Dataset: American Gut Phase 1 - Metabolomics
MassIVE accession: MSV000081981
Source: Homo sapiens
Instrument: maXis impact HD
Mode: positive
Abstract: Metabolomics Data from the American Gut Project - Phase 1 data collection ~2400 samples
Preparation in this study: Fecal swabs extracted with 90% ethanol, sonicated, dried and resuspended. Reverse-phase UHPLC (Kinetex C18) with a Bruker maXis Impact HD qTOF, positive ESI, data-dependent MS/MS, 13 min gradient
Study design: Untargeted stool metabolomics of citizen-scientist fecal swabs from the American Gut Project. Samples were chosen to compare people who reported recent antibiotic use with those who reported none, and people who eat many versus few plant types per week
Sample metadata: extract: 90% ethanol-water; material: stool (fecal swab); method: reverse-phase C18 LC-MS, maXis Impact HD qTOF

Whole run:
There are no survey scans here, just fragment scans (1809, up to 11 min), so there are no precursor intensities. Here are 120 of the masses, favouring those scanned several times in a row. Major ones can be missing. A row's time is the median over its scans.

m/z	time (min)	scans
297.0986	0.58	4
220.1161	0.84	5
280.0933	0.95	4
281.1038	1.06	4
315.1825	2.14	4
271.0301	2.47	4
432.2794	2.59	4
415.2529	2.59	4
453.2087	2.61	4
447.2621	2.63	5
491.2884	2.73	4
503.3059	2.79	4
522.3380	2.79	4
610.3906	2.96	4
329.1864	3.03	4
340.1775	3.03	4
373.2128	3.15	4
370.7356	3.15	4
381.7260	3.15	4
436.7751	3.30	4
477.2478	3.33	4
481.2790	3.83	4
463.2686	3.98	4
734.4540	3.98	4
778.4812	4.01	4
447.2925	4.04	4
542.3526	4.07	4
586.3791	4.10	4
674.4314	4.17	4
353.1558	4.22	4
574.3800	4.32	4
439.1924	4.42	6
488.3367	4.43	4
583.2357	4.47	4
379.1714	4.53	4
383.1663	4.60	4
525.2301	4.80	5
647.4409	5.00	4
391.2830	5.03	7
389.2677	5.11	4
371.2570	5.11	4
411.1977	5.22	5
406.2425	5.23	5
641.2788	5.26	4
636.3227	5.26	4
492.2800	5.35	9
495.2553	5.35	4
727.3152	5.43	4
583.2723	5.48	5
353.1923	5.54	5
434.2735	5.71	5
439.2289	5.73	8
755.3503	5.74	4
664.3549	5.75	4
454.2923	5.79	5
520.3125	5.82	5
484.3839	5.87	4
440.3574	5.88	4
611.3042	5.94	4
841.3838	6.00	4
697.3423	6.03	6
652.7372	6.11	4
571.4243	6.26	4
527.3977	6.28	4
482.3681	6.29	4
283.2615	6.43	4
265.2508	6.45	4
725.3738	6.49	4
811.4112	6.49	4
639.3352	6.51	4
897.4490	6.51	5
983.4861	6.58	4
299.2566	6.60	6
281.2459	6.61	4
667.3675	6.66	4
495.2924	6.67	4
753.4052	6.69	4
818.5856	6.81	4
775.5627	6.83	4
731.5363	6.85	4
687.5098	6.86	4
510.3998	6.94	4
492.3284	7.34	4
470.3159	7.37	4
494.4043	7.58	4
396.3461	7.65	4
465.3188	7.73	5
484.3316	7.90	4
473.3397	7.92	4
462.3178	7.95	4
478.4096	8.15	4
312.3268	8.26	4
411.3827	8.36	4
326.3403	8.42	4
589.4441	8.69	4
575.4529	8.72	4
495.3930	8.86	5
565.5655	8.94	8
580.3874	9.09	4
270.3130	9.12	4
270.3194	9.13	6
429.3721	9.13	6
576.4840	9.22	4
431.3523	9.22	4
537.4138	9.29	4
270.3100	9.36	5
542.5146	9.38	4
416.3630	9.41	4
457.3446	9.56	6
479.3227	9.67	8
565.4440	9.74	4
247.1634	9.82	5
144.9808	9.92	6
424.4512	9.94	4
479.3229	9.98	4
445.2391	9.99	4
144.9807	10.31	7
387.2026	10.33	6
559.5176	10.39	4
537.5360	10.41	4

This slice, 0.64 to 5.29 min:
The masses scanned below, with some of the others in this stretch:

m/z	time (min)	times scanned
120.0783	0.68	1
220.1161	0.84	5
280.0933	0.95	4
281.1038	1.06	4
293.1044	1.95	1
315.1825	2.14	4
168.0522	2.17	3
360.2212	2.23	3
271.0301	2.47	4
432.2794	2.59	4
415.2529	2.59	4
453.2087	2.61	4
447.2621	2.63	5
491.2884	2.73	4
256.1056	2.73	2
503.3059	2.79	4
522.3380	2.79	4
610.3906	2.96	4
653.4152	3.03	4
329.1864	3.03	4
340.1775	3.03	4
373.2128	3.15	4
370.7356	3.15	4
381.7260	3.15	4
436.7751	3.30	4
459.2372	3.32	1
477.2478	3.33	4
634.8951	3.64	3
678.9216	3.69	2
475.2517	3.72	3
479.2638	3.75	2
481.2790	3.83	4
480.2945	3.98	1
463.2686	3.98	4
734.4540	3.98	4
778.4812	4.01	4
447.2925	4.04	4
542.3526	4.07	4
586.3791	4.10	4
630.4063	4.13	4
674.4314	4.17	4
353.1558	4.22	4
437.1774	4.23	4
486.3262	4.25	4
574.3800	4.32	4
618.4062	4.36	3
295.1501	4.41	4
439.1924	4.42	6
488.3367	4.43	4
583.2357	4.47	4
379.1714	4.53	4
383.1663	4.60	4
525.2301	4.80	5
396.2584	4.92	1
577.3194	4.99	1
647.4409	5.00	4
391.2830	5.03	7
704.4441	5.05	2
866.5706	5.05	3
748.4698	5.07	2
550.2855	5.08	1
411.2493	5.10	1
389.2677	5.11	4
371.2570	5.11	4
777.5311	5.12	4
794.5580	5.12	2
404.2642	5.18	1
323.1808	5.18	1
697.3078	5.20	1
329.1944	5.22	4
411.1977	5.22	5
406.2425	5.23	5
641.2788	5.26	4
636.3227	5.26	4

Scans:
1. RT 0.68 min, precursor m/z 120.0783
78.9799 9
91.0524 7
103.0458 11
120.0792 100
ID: Tentative composition C6H11NNa+.

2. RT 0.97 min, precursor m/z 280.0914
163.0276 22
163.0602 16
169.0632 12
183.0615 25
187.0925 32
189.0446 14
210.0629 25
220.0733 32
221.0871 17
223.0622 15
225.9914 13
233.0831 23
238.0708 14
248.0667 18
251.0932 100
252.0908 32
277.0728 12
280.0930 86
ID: Unassigned.

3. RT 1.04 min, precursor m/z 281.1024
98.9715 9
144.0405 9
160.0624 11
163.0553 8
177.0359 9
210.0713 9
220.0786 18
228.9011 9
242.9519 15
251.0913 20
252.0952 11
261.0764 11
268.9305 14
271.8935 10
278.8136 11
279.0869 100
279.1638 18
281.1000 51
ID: Precursor loses CH2O to 251.0913. Formula candidates: C14H17O6+, score 0.41.

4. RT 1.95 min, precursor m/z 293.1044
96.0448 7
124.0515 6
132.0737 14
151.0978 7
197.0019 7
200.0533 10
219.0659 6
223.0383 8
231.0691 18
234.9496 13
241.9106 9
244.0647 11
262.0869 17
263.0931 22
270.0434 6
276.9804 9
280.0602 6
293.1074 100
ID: Precursor loses CH2O to 263.0931. Low-mass fragments fit 96.0448 C5H6NO+. Formula candidates: C15H18ClN2O2+, score 0.22.

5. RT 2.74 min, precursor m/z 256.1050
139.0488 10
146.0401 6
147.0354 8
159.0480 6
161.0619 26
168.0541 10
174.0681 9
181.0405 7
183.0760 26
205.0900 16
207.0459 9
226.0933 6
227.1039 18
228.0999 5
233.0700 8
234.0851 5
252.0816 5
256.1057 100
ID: Precursor loses CH2O to 226.0933.

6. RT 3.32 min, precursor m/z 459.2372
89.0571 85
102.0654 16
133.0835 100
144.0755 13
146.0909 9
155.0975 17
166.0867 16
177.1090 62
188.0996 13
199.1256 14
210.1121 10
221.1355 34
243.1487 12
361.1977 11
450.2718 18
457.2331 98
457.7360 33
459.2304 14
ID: Tentative composition C26H35O7+. This ion alone may not settle the call. Some main peaks are unassigned, so the spectrum may be mixed.

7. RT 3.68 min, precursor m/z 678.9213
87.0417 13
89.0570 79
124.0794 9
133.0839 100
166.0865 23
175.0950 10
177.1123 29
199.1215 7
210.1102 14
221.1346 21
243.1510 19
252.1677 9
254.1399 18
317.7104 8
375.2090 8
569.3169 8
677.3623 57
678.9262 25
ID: No annotation.

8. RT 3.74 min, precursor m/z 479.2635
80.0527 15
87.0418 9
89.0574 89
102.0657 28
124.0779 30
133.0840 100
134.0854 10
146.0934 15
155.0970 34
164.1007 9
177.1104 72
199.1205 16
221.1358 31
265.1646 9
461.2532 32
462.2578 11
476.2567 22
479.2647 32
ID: Composition C26H39O8+; not identified further. A better scan would help confirm this. Some main peaks are unassigned, so the spectrum may be mixed.

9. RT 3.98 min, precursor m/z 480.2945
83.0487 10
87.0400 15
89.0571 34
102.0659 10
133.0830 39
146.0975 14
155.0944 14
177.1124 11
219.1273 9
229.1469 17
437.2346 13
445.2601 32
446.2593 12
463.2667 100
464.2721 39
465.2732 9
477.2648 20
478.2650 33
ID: Tentative composition C26H42NO7+. Some main peaks are unassigned, so the spectrum may be mixed.

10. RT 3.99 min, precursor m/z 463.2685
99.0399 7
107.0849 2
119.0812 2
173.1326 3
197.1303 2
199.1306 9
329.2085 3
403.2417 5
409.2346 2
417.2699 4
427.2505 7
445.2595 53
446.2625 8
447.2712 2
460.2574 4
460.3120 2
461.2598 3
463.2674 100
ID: Composition C26H39O7+; not identified further. A better scan would help confirm this. Estimated probability 0.96.
Assigned peaks: 463.2674: C26H39O7+ precursor; 445.2595: C26H37O6+ (H2O lost); 409.2346: C26H33O4+ (3 H2O lost); 329.2085: C21H29O3+ (C5H10O4 lost); 173.1326: C13H17+

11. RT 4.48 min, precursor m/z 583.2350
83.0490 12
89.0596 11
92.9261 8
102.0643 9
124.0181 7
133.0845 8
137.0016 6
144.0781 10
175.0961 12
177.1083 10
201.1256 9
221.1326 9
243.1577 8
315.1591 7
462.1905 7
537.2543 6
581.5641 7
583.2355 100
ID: Tentative composition C26H40NaO13+. A better scan would help confirm this.

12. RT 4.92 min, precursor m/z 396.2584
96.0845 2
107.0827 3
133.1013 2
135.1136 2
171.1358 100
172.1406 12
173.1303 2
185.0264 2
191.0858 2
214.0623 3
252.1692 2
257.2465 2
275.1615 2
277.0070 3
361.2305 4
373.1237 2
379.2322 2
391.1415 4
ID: Tentative composition C18H38NO8+. This ion alone may not settle the call. Some main peaks are unassigned, so the spectrum may be mixed.

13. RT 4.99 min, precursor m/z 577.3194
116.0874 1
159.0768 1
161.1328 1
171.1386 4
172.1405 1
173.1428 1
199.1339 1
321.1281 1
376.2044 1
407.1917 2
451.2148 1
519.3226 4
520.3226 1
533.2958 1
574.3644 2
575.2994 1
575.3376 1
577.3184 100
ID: Tentative composition C26H50NaO12+. A better scan would help confirm this.

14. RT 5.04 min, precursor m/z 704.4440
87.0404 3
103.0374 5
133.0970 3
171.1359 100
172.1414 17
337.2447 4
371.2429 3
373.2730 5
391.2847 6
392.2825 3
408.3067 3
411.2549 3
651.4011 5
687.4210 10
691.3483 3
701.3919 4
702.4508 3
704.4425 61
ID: Composition C32H66NO15+; not identified further. A better scan would help confirm this. Some main peaks are unassigned, so the spectrum may be mixed.

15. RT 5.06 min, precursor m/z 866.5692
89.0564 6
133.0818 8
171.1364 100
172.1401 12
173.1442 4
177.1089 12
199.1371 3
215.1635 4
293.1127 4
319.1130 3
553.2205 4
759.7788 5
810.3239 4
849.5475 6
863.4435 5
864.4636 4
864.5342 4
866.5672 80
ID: Tentative composition C40H84NO18+. A better scan would help confirm this.

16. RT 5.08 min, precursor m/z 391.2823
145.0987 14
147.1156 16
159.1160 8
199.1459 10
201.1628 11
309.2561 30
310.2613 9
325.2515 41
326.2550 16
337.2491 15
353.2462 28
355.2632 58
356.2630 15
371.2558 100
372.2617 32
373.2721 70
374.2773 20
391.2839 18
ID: Composition C24H39O4+; not identified further.

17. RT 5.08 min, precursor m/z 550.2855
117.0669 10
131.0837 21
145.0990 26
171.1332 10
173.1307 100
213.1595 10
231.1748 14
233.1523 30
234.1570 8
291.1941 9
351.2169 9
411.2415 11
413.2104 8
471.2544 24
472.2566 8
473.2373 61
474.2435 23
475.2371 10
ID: Tentative composition C25H44NO12+. A better scan would help confirm this. Some main peaks are unassigned, so the spectrum may be mixed.

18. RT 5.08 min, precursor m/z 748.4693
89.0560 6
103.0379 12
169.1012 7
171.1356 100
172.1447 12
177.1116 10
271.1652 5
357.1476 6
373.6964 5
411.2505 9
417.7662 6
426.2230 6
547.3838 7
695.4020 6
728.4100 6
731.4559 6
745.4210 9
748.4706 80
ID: Composition C34H70NO16+; not identified further. A better scan would help confirm this.

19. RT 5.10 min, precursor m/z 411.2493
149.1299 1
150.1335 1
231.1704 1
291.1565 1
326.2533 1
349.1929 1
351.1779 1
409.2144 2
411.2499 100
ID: Tentative composition C24H36NaO4+. A better scan would help confirm this.

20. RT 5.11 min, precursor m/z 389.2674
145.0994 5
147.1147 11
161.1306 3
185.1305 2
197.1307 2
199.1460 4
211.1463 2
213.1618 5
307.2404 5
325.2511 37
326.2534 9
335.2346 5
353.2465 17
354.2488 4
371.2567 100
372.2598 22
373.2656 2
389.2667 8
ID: Composition C24H37O4+; not identified further. A better scan would help confirm this. Estimated probability 0.95.
Assigned peaks: 389.2667: C24H37O4+ precursor; 371.2567: C24H35O3+ (H2O lost); 353.2465: C24H33O2+ (2 H2O lost); 335.2346: C24H31O+ (3 H2O lost); 325.2511: C23H33O+ (CH2O2 + H2O lost); 307.2404: C23H31+

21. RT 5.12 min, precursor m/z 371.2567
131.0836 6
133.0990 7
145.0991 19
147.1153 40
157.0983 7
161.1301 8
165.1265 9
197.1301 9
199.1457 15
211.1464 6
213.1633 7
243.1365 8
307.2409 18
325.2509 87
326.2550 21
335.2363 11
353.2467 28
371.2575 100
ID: Composition C24H35O3+; not identified further. A better scan would help confirm this. Estimated probability 0.97.
Assigned peaks: 371.2575: C24H35O3+ precursor; 353.2467: C24H33O2+ (H2O lost); 335.2363: C24H31O+ (2 H2O lost); 325.2509: C23H33O+ (CH2O2 lost); 307.2409: C23H31+ (CH2O2 + H2O lost); 243.1365: C16H19O2+ (C8H16O lost); 213.1633: C16H21+ (C8H14O3 lost); 211.1464: C16H19+ (C8H16O3 lost); 165.1265: C11H17O+

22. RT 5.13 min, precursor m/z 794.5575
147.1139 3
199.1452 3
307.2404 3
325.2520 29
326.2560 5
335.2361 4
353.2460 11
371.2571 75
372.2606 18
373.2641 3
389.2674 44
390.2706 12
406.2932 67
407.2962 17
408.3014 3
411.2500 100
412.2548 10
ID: Tentative composition C48H76NO8+. This ion alone may not settle the call. Estimated probability 0.85.
Assigned peaks: 411.2500: C26H35O4+; 406.2932: C24H40NO4+; 389.2674: C24H37O4+; 371.2571: C24H35O3+; 353.2460: C24H33O2+; 335.2361: C24H31O+; 325.2520: C23H33O+

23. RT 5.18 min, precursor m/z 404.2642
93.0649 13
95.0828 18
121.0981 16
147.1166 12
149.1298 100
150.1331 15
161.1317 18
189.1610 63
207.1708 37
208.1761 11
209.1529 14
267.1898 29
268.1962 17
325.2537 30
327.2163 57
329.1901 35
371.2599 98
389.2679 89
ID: Composition C20H38NO7+; not identified further. A better scan would help confirm this. Some main peaks are unassigned, so the spectrum may be mixed.

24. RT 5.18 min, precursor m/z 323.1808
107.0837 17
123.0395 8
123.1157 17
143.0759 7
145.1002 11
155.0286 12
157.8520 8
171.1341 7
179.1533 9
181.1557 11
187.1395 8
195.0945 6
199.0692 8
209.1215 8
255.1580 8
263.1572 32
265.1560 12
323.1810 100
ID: Tentative composition C16H28NaO5+. A better scan would help confirm this.

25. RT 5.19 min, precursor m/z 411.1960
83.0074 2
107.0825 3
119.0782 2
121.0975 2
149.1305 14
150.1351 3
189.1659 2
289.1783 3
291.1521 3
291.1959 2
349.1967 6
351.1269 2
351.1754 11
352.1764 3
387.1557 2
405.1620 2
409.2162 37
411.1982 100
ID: Ion C19H32NaO8+, likely [M+Na]+ of C19H32O8; structure open.

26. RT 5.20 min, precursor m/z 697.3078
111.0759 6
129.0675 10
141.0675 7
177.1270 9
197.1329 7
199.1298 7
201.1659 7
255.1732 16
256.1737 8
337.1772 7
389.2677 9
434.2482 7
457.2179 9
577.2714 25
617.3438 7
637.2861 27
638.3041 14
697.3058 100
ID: Tentative composition C32H50NaO15+. A better scan would help confirm this.

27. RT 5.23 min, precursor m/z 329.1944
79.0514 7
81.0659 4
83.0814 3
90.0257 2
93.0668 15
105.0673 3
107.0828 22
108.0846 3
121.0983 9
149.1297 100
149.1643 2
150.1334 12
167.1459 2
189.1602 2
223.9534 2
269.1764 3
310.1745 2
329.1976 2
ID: Composition C17H29O6+; not identified further. A better scan would help confirm this. Some main peaks are unassigned, so the spectrum may be mixed.

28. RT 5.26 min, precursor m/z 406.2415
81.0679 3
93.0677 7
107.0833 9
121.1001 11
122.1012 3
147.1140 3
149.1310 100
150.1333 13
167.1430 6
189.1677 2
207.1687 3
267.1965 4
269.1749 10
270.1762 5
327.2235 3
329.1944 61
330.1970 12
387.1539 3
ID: Elutes with scan 25, and the two masses fit one molecule, C19H32O8, as [M+Na]+ there and [M+NH4]+ here. The ion is then C19H36NO8+.

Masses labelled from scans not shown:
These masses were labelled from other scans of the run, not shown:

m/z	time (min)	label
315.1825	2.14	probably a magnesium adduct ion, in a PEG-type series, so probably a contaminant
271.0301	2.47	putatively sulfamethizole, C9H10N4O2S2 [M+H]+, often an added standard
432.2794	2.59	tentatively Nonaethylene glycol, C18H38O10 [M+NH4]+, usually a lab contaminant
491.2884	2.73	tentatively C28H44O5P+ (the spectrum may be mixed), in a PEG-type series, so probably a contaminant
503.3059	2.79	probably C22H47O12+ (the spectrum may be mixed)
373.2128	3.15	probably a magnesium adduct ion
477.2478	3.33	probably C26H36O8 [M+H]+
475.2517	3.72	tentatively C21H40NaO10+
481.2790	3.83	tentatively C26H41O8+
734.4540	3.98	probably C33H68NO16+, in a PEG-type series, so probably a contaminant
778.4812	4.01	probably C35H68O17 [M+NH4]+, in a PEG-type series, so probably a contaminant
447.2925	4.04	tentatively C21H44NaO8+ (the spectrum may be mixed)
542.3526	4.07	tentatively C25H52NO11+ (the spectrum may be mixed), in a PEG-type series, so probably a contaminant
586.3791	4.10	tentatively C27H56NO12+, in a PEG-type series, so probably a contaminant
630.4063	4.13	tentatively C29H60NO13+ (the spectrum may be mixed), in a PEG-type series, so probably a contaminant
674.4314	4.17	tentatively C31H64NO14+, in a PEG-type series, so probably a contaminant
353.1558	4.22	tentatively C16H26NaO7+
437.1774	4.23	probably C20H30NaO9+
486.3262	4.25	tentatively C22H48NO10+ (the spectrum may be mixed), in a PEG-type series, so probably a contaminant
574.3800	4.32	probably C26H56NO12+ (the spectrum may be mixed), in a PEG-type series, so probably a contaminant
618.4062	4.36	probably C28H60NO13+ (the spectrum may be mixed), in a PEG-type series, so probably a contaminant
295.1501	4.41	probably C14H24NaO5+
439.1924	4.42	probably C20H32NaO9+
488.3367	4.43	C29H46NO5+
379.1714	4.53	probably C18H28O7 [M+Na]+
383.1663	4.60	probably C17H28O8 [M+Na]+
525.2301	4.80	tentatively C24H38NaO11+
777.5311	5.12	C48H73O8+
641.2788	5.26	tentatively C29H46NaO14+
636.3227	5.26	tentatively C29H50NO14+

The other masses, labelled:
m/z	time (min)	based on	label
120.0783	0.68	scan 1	tentatively C6H11NNa+
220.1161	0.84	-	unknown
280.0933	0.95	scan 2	unknown
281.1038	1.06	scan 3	unknown
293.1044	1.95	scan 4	unknown
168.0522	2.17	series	probably a PEG-type polymer or detergent, in a series with steps of C2H4O
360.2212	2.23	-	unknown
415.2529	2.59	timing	probably [M+H]+ of the molecule that gives 432.2794 (tentatively Nonaethylene glycol), usually a lab contaminant
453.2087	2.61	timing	probably [M+K]+ of the molecule that gives 432.2794 (tentatively Nonaethylene glycol), usually a lab contaminant
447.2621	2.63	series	probably a PEG-type polymer or detergent, in a series with steps of C2H4O
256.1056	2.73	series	probably a PEG-type polymer or detergent, in a series with steps of C2H4O
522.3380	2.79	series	probably a PEG-type polymer or detergent, in a series with steps of C2H4O
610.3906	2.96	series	probably a PEG-type polymer or detergent, in a series with steps of C2H4O
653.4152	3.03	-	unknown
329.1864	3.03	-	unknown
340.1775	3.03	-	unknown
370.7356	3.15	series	probably a PEG-type polymer or detergent, in a series with steps of C2H4O
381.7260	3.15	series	probably a PEG-type polymer or detergent, in a series with steps of C2H4O
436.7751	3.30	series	probably a PEG-type polymer or detergent, in a series with steps of C2H4O
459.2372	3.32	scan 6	tentatively C26H35O7+ (the spectrum may be mixed)
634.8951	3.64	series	probably a PEG-type polymer or detergent, in a series with steps of C2H4O
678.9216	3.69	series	probably a PEG-type polymer or detergent, in a series with steps of C2H4O
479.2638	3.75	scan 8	probably C26H39O8+ (the spectrum may be mixed)
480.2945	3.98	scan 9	tentatively C26H42NO7+ (the spectrum may be mixed)
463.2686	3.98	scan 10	probably C26H39O7+
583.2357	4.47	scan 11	tentatively C26H40NaO13+
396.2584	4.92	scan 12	tentatively C18H38NO8+ (the spectrum may be mixed)
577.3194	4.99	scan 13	tentatively C26H50NaO12+
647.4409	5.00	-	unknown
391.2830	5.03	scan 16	probably C24H39O4+
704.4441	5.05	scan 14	probably C32H66NO15+ (the spectrum may be mixed)
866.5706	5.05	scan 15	tentatively C40H84NO18+, in a PEG-type series, so probably a contaminant
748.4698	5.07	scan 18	probably C34H70NO16+
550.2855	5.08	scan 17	tentatively C25H44NO12+ (the spectrum may be mixed)
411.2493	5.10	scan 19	tentatively C24H36NaO4+
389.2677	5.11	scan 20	probably C24H37O4+
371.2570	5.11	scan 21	probably C24H35O3+
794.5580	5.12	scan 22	tentatively C48H76NO8+
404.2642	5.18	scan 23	probably C20H38NO7+ (the spectrum may be mixed)
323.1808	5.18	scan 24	tentatively C16H28NaO5+
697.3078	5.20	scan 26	tentatively C32H50NaO15+
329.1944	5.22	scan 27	probably C17H29O6+ (the spectrum may be mixed)
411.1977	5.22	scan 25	probably C19H32O8 [M+Na]+
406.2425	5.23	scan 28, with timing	probably [M+NH4]+ of the molecule that gives 411.1977 (C19H32O8)

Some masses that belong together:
- At 2.59 min, 3 masses probably come from one molecule, tentatively Nonaethylene glycol (C18H38O10), usually a lab contaminant: 432.2794 [M+NH4]+, 415.2529 [M+H]+ and 453.2087 [M+K]+.
- At 5.22 min, 2 masses probably come from one molecule, C19H32O8: 411.1977 [M+Na]+ and 406.2425 [M+NH4]+.